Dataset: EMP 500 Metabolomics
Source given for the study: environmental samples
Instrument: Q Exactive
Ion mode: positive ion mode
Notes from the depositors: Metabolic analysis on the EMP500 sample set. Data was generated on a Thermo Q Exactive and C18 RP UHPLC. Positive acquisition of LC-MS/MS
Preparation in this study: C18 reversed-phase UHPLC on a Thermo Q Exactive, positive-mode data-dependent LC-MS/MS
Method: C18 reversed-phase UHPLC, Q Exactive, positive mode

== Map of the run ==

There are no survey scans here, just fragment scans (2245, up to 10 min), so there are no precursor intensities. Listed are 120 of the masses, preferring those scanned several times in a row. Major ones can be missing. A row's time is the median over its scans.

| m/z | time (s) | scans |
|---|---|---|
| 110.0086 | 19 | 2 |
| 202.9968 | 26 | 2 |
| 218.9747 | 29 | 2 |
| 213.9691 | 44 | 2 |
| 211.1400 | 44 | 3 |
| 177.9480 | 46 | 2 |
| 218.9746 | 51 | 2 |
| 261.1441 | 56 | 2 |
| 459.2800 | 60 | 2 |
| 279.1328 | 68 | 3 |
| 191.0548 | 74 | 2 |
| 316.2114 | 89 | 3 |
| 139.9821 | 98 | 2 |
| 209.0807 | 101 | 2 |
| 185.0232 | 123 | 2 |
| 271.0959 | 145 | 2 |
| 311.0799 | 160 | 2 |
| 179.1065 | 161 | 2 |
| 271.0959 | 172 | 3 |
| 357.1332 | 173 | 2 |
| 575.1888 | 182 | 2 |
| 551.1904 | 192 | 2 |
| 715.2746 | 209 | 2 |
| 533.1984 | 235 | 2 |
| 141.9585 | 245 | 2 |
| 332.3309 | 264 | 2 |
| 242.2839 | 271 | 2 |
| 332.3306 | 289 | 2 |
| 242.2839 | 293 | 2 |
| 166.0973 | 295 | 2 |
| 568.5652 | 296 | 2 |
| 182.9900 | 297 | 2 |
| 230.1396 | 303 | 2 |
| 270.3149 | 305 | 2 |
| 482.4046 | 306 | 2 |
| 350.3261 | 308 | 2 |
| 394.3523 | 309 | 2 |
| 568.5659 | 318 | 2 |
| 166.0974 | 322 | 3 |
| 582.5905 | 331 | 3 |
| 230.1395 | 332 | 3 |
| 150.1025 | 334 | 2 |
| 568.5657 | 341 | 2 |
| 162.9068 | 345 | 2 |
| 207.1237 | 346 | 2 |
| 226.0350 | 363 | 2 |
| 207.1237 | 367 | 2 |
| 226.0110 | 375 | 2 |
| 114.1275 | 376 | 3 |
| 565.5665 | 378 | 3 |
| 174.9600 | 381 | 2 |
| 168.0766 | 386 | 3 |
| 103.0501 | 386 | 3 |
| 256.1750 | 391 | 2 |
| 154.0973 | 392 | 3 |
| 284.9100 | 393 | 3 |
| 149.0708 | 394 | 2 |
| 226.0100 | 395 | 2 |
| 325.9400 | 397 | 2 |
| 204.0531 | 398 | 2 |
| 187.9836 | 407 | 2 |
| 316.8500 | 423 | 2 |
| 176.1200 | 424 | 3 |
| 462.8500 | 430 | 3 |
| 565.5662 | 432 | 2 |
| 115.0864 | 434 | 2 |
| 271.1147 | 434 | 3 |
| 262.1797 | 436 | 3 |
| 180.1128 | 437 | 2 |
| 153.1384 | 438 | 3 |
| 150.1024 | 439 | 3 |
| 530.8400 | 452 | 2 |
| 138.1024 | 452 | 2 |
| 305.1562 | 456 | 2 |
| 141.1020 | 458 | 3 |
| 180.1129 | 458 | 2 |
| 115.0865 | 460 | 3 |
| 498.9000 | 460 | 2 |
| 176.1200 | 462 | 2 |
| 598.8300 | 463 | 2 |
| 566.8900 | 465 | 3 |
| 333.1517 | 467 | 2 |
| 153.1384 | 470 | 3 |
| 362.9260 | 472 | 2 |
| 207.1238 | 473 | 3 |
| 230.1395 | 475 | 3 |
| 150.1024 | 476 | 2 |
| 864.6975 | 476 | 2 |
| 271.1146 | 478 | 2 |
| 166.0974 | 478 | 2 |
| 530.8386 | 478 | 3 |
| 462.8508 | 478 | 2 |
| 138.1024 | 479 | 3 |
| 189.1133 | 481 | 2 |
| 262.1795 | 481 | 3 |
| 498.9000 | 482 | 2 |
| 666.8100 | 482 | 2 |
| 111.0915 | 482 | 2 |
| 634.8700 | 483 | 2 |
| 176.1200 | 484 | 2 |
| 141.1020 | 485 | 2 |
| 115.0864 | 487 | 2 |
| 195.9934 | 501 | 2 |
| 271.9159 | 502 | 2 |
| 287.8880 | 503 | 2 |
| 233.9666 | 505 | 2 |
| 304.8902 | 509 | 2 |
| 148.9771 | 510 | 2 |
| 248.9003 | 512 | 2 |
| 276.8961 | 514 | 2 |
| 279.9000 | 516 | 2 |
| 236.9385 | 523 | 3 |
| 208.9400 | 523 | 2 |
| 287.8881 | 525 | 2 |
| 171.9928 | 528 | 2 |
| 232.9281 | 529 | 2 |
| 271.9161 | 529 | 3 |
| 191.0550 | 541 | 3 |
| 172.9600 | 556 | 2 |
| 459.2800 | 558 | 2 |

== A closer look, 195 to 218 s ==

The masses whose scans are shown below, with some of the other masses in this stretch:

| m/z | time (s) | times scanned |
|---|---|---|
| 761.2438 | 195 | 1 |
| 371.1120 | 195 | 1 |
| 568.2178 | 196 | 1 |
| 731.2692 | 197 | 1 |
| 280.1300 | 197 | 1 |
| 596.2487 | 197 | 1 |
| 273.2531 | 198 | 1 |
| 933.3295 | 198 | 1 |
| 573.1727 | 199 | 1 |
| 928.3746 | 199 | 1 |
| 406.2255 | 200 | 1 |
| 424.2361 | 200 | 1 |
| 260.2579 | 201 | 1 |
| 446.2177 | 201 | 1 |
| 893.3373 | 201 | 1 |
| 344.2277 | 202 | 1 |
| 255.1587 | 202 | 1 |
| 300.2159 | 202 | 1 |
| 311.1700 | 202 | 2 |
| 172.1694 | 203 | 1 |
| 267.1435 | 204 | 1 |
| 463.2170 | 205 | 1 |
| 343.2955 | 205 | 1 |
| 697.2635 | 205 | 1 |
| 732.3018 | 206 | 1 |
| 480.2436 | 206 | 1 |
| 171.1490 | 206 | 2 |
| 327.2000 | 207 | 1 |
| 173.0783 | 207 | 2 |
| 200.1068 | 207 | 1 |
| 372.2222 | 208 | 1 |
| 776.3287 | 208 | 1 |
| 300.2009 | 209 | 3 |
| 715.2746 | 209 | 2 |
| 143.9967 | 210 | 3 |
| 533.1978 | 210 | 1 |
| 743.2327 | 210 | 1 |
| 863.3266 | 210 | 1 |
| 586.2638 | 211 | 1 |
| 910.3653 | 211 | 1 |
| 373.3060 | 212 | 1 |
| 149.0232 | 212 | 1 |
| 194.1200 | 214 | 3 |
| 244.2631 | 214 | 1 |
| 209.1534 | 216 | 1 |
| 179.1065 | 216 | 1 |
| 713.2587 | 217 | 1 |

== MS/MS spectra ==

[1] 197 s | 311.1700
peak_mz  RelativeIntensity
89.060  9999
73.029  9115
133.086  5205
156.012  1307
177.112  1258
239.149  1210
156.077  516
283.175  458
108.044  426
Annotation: Likely formula C13H26O8 ([M+H]+, ion C13H27O8+). Class: Carboxylic acids and derivatives.
Annotated peaks: 73.029 C3H5O2+; 89.060 C4H9O2+; 133.086 C6H13O3+ loss of C7H14O5; 177.112 C8H17O4+ loss of C5H10O4; 239.149 C10H23O6+ loss of C3H4O2; 283.175 C12H27O7+ loss of CO
Structure candidates for C13H26O8 [M+H]+, most likely first: O=COCCOCCOCCOCCOCCOCCO, p=0.58; O=C(O)CCOCCOCCOCCOCCOCCO, p=0.03; none of these, p=0.39

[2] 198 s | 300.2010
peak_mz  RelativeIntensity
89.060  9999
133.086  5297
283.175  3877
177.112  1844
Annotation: Hexaethylene glycol, OCCOCCOCCOCCOCCOCCO; C12H26O7, [M+NH4]+. No standard was run. Class: Organooxygen compounds.
Annotated peaks: 89.060 C4H9O2+ from *CCOCCO; 133.086 C6H13O3+ from *CCOCCOCCO; 283.175 C12H27O7+ loss of NH3
Structure candidates for C12H26O7 [M+NH4]+, most likely first: Hexaethylene glycol, OCCOCCOCCOCCOCCOCCO, p=0.94; none of these, p=0.06

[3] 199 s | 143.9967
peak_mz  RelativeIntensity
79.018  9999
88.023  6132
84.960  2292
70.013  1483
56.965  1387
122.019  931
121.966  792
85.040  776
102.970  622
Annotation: Small ions: 79.018 C5H3O+. Formula: undetermined. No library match.

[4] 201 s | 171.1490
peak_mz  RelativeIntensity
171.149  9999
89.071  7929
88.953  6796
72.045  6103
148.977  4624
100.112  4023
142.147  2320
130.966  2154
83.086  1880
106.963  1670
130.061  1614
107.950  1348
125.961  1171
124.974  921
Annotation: Likely formula C9H18N2O ([M+H]+, ion C9H19N2O+).
Annotated peaks: 72.045 C3H6NO+ loss of C6H13N; 83.086 C6H11+ loss of C3H8N2O; 89.071 C3H9N2O+ loss of C6H10; 100.112 C6H14N+ loss of C3H5NO; 171.149 C9H19N2O+ (precursor)
Structure candidates for C9H18N2O [M+H]+, most likely first: 3-Cyclohexyl-1,1-dimethylurea, CN(C)C(=O)NC1CCCCC1, p=0.33; 1-Cyclohexyl-3-ethylurea, CCNC(=O)NC1CCCCC1, p=0.04; none of these, p=0.63

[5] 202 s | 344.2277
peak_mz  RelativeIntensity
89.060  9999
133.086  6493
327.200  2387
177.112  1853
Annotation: heptaethylene glycol, OCCOCCOCCOCCOCCOCCOCCO; C14H30O8, [M+NH4]+. No standard was run. Class: Organooxygen compounds.
Annotated peaks: 89.060 C4H9O2+ from *CCOCCO; 133.086 C6H13O3+ from *CCOCCOCCO; 177.112 C8H17O4+ from *CCOCCOCCOCCO; 327.200 C14H31O8+ loss of NH3
Structure candidates for C14H30O8 [M+NH4]+, most likely first: heptaethylene glycol, OCCOCCOCCOCCOCCOCCOCCO, p=0.96; none of these, p=0.04

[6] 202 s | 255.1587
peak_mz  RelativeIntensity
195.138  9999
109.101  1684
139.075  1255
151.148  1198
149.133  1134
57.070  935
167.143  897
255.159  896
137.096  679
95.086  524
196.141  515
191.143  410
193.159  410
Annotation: The ion is C14H23O4+.
Annotated peaks: 57.070 C4H9+ loss of C10H14O4; 95.086 C7H11+ loss of C7H12O4; 109.101 C8H13+ loss of C6H10O4; 137.096 C9H13O+ loss of C5H10O3; 139.075 C8H11O2+ loss of C6H12O2; 149.133 C11H17+ loss of C3H6O4; 151.148 C11H19+ loss of C3H4O4; 167.143 C11H19O+ loss of C3H4O3; 191.143 C13H19O+ loss of CH2O2 + H2O; 193.159 C13H21O+ loss of CH2O3; 195.138 C12H19O2+ loss of C2H4O2; 255.159 C14H23O4+ (precursor)

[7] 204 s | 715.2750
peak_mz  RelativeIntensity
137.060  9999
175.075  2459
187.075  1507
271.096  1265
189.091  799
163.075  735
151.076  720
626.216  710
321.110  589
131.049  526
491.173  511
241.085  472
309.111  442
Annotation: Likely formula C40H42O12 ([M+H]+, ion C40H43O12+).
Annotated peaks: 131.049 C9H7O+; 137.060 C8H9O2+; 151.076 C9H11O2+; 163.075 C10H11O2+; 175.075 C11H11O2+; 187.075 C12H11O2+; 189.091 C12H13O2+; 241.085 C15H13O3+; 271.096 C16H15O4+; 309.111 C19H17O4+
Structure candidates for C40H42O12 [M+H]+, most likely first: COc1cc(C2OCC3C(c4cc(OC)c(O)c(-c5cc(C6OCC7C(c8ccc(O)c(OC)c8)OCC67)cc(OC)c5O)c4)OCC23)ccc1O, p=0.10; COc1cc(CC2COC(=O)C2Cc2cc(OC)c(O)c(-c3cc(CC4COC(=O)C4Cc4ccc(O)c(OC)c4)cc(OC)c3O)c2)ccc1O (in silico), p=0.03; none of these, p=0.87

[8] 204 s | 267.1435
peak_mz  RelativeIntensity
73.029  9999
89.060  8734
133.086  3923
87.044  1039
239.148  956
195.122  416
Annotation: Likely formula C11H22O7 ([M+H]+, ion C11H23O7+). Class: Carboxylic acids and derivatives.
Annotated peaks: 73.029 C3H5O2+ loss of C8H18O5; 87.044 C4H7O2+ loss of C7H16O5; 89.060 C4H9O2+ loss of C7H14O5; 133.086 C6H13O3+ loss of C5H10O4; 195.122 C8H19O5+ loss of C3H4O2; 239.148 C10H23O6+ loss of CO
Structure candidates for C11H22O7 [M+H]+, most likely first: O=COCCOCCOCCOCCOCCO (in silico), p=0.22; none of these, p=0.78

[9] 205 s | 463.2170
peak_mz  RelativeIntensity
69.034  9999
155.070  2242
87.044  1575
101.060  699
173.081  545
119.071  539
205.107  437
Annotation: The ion is C21H35O11+. Class: Carboxylic acids and derivatives.
Annotated peaks: 69.034 C4H5O+; 87.044 C4H7O2+; 101.060 C5H9O2+; 119.071 C5H11O3+; 155.070 C8H11O3+; 173.081 C8H13O4+; 205.107 C9H17O5+

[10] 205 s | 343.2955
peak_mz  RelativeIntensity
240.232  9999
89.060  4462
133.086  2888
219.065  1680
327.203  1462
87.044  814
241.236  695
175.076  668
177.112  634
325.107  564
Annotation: The ion is C19H39N2O3+. Class: Carboxylic acids and derivatives.
Annotated peaks: 87.044 C4H7O2+; 240.232 C15H30NO+ loss of C4H9NO2

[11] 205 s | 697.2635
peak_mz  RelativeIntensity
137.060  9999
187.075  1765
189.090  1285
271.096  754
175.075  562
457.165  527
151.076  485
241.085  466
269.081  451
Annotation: Comes out with scan 7, and the two masses fit one molecule, C40H42O12, as [M+H]+ there and [M+H-H2O]+ here. The ion is then C40H41O11+.
Annotated peaks: 137.060 C8H9O2+; 151.076 C9H11O2+; 175.075 C11H11O2+; 187.075 C12H11O2+; 189.090 C12H13O2+; 241.085 C15H13O3+; 269.081 C16H13O4+; 271.096 C16H15O4+; 457.165 C28H25O6+

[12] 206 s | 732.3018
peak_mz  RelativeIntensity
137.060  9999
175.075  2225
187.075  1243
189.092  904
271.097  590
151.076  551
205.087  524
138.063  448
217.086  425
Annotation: [M+NH4]+ of C40H42O12; a weak lead is COc1cc(C2OCC3C(c4cc(OC)c(O)c(-c5cc(C6OCC7C(c8ccc(O)c(OC)c8)OCC67)cc(OC)c5O)c4)OCC23)ccc1O or something close to it.
Annotated peaks: 137.060 C8H9O2+; 151.076 C9H11O2+; 175.075 C11H11O2+; 187.075 C12H11O2+; 189.092 C12H13O2+; 205.087 C12H13O3+; 217.086 C13H13O3+; 271.097 C16H15O4+
Structure candidates for C40H42O12 [M+NH4]+, most likely first: COc1cc(C2OCC3C(c4cc(OC)c(O)c(-c5cc(C6OCC7C(c8ccc(O)c(OC)c8)OCC67)cc(OC)c5O)c4)OCC23)ccc1O, p=0.39; none of these, p=0.61

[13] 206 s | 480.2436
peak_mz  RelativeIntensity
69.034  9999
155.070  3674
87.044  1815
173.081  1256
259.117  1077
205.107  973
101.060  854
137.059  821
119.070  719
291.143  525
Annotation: Likely formula C21H34O11 ([M+NH4]+, ion C21H38NO11+). Class: Carboxylic acids and derivatives.
Annotated peaks: 69.034 C4H5O+; 87.044 C4H7O2+; 101.060 C5H9O2+; 119.070 C5H11O3+; 137.059 C8H9O2+; 155.070 C8H11O3+; 173.081 C8H13O4+; 205.107 C9H17O5+; 259.117 C12H19O6+; 291.143 C13H23O7+ loss of C8H15NO4
Structure candidates for C21H34O11 [M+NH4]+, most likely first: COC(=O)CC(C)OC(=O)CC(C)OC(=O)CC(C)OC(=O)CC(C)OC(=O)CC(C)O (in silico), p=0.20; none of these, p=0.80

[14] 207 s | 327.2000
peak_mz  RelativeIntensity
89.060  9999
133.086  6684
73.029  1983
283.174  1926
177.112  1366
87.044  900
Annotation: [M+H]+ of C14H30O8, probably heptaethylene glycol, OCCOCCOCCOCCOCCOCCOCCO. Class: Organooxygen compounds.
Annotated peaks: 73.029 C3H5O2+; 87.044 C4H7O2+; 89.060 C4H9O2+ from *CCOCCO; 133.086 C6H13O3+ from *CCOCCOCCO; 177.112 C8H17O4+ from *CCOCCOCCOCCO; 283.174 C12H27O7+ loss of C2H4O
Structure candidates for C14H30O8 [M+H]+, most likely first: heptaethylene glycol, OCCOCCOCCOCCOCCOCCOCCO, p=0.74; none of these, p=0.26

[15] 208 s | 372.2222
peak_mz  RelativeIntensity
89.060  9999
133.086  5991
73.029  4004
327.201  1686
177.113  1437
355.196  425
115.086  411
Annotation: Likely formula C15H30O9 ([M+NH4]+, ion C15H34NO9+). Class: Carboxylic acids and derivatives.
Annotated peaks: 73.029 C3H5O2+; 89.060 C4H9O2+; 133.086 C6H13O3+; 177.113 C8H17O4+ loss of C7H17NO5; 327.201 C14H31O8+ loss of CH3NO; 355.196 C15H31O9+ loss of NH3
Structure candidates for C15H30O9 [M+NH4]+, most likely first: O=COCCOCCOCCOCCOCCOCCOCCO (in silico), p=0.22; O=C(O)CCOCCOCCOCCOCCOCCOCCO, p=0.05; none of these, p=0.73

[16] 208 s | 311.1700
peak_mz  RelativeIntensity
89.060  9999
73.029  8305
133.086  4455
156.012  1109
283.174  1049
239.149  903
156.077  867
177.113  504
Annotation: Likely formula C13H26O8 ([M+H]+, ion C13H27O8+). Class: Carboxylic acids and derivatives.
Annotated peaks: 73.029 C3H5O2+; 89.060 C4H9O2+; 133.086 C6H13O3+ loss of C7H14O5; 177.113 C8H17O4+ loss of C5H10O4; 239.149 C10H23O6+ loss of C3H4O2; 283.174 C12H27O7+ loss of CO
Structure candidates for C13H26O8 [M+H]+, most likely first: O=COCCOCCOCCOCCOCCOCCO, p=0.58; O=C(O)CCOCCOCCOCCOCCOCCO, p=0.03; none of these, p=0.39

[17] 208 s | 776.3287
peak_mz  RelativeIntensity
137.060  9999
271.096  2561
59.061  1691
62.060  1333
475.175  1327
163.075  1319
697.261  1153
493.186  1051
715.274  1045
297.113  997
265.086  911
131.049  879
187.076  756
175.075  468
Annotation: Small ions: 62.060 C2H8NO+, 59.061 C2H7N2+. Formula: undetermined. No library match.

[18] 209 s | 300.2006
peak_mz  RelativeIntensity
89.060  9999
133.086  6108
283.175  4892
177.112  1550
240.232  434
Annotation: Hexaethylene glycol, OCCOCCOCCOCCOCCOCCO; C12H26O7, [M+NH4]+. No standard was run. Class: Organooxygen compounds.
Annotated peaks: 89.060 C4H9O2+ from *CCOCCO; 133.086 C6H13O3+ from *CCOCCOCCO; 283.175 C12H27O7+ loss of NH3
Structure candidates for C12H26O7 [M+NH4]+, most likely first: Hexaethylene glycol, OCCOCCOCCOCCOCCOCCO, p=0.94; none of these, p=0.06

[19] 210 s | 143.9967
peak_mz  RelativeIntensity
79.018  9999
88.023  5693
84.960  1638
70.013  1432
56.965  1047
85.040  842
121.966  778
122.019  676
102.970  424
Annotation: Small ions: 79.018 C5H3O+. Formula: undetermined. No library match.

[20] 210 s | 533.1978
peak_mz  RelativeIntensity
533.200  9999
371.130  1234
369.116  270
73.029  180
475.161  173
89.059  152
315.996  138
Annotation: Ion formula probably C25H34NaO11+.
Annotated peaks: 73.029 C3H5O2+; 89.059 C4H9O2+; 371.130 C15H24NaO9+ loss of C10H10O2; 533.200 C25H34NaO11+ (precursor)

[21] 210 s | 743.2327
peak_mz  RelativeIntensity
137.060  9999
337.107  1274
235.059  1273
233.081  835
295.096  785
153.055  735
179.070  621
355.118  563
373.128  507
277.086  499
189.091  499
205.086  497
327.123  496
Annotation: Ranked ion formulas (unconfirmed): C40H39O14+ 0.50. If right, neutral C40H38O14, [M+H]+. If C40H39O14+: fragment formulas: 373.128 C20H21O7+, 355.118 C20H19O6+, 337.107 C20H17O5+, 327.123 C19H19O5+, 295.096 C18H15O4+, 277.086 C18H13O3+, 235.059 C12H11O5+, 233.081 C13H13O4+, 205.086 C12H13O3+, 189.091 C12H13O2+, 179.070 C10H11O3+, 153.055 C8H9O3+, 137.060 C8H9O2+. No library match.

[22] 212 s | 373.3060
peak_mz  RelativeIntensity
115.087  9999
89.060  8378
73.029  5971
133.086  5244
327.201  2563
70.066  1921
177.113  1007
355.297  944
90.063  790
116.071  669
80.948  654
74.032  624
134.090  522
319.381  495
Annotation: Ion formula probably C20H41N2O4+.
Annotated peaks: 70.066 C4H8N+; 73.029 C3H5O2+; 115.087 C5H11N2O+; 116.071 C5H10NO2+; 355.297 C20H39N2O3+ loss of H2O

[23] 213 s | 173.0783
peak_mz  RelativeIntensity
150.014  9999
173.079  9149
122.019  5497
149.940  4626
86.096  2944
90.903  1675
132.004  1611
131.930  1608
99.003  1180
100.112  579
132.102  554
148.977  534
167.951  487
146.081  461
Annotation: Formula: undetermined. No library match.

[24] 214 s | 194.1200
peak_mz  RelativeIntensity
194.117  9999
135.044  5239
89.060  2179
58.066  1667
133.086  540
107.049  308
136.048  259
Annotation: Likely formula C11H15NO2 ([M+H]+, ion C11H16NO2+).
Annotated peaks: 58.066 C3H8N+ loss of C8H8O2; 107.049 C7H7O+ loss of C4H9NO; 135.044 C8H7O2+ loss of C3H9N; 194.117 C11H16NO2+ (precursor)
Structure candidates for C11H15NO2 [M+H]+, most likely first: Butyl 4-aminobenzoate, CCCCOC(=O)c1ccc(N)cc1, p=0.20; pentyl pyridine-4-carboxylate, CCCCCOC(=O)c1ccncc1, p=0.04; none of these, p=0.76

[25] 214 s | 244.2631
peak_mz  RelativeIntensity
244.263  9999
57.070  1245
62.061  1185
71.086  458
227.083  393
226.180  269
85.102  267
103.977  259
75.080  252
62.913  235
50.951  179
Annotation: Likely formula C15H33NO ([M+H]+, ion C15H34NO+).
Annotated peaks: 57.070 C4H9+ loss of C11H25NO; 62.061 C2H8NO+ loss of C13H26; 71.086 C5H11+ loss of C10H23NO; 75.080 C4H11O+ loss of C11H23N; 85.102 C6H13+ loss of C9H21NO; 244.263 C15H34NO+ (precursor)
Structure candidates for C15H33NO [M+H]+, most likely first: 2-(tridecan-2-ylamino)ethanol, CCCCCCCCCCCC(C)NCCO, p=0.15; none of these, p=0.85

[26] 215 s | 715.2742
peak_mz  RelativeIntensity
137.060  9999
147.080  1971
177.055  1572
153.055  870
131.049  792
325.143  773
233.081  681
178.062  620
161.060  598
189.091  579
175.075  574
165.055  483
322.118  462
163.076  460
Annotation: The ion is C40H43O12+. Class: Furanoid lignans.
Annotated peaks: 131.049 C9H7O+; 137.060 C8H9O2+; 147.080 C10H11O+; 153.055 C8H9O3+; 161.060 C10H9O2+; 163.076 C10H11O2+; 165.055 C9H9O3+; 175.075 C11H11O2+; 177.055 C10H9O3+; 189.091 C12H13O2+; 233.081 C13H13O4+; 325.143 C20H21O4+

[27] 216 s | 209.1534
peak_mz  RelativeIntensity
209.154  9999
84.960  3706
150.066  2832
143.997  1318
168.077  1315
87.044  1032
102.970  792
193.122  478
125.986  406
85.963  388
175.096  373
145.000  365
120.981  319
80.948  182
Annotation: The ion is C13H21O2+. This scan alone may not settle the call.

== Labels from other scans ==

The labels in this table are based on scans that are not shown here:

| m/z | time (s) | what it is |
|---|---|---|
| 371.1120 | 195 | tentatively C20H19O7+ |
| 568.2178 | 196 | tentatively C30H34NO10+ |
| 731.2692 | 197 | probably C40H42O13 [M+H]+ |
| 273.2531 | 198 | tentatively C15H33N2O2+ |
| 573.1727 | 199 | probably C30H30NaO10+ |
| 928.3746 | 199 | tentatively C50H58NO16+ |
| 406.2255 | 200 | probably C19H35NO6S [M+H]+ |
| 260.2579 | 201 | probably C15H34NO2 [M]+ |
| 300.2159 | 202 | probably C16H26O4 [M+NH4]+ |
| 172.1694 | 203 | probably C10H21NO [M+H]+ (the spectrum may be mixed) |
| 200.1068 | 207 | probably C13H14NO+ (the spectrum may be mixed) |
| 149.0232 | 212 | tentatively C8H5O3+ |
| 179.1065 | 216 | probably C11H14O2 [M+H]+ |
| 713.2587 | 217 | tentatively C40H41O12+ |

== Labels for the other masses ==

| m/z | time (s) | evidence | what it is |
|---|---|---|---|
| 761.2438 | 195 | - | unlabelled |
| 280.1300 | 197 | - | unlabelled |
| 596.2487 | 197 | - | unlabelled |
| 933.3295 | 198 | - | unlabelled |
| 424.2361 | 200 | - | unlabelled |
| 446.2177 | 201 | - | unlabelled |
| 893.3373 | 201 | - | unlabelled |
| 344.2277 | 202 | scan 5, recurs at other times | heptaethylene glycol, C14H30O8 [M+NH4]+, usually a lab contaminant (perhaps background, or a peak's tail) |
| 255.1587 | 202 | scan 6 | C14H23O4+ |
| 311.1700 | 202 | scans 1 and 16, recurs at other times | probably C13H26O8 [M+H]+ (perhaps background, or a peak's tail) |
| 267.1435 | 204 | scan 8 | probably C11H22O7 [M+H]+ |
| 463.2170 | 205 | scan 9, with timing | probably [M+H]+ of the molecule that gives 480.2436 (C21H34O11) |
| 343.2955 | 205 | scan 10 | C19H39N2O3+ |
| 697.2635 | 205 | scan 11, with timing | probably [M+H-H2O]+ of the molecule that gives 715.2746 (C40H42O12) |
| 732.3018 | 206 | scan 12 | tentatively COc1cc(C2OCC3C(c4cc(OC)c(O)c(-c5cc(C6OCC7C(c8ccc(O)c(OC)c8)OCC67)cc(OC)c5O)c4)OCC23)ccc1O or an isomer, C40H42O12 [M+NH4]+ |
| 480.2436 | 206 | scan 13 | probably C21H34O11 [M+NH4]+ |
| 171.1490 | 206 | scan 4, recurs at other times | probably C9H18N2O [M+H]+ (perhaps background, or a peak's tail) |
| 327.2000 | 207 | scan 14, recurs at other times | likely heptaethylene glycol, C14H30O8 [M+H]+, usually a lab contaminant (perhaps background, or a peak's tail) |
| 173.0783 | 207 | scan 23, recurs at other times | unlabelled (perhaps background, or a peak's tail) |
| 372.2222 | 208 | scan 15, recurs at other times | probably C15H30O9 [M+NH4]+ (perhaps background, or a peak's tail) |
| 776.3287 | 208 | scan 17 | unlabelled |
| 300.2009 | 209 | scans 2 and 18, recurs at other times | Hexaethylene glycol, C12H26O7 [M+NH4]+, usually a lab contaminant (perhaps background, or a peak's tail) |
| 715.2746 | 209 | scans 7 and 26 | probably C40H42O12 [M+H]+ |
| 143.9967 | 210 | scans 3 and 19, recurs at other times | unlabelled (perhaps background, or a peak's tail) |
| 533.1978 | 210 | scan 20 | tentatively C25H34NaO11+ |
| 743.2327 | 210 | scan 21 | unlabelled |
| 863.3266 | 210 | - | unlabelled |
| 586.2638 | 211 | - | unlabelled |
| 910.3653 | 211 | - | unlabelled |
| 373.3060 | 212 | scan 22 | tentatively C20H41N2O4+ |
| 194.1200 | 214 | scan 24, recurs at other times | probably C11H15NO2 [M+H]+ (perhaps background, or a peak's tail) |
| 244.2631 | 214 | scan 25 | probably C15H33NO [M+H]+ |
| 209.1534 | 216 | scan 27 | probably C13H21O2+ |

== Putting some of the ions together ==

- At 206 s, 2 masses probably come from one molecule, C21H34O11: 480.2436 [M+NH4]+ and 463.2170 [M+H]+.
- At 209 s, 2 masses probably come from one molecule, C40H42O12: 715.2746 [M+H]+ and 697.2635 [M+H-H2O]+.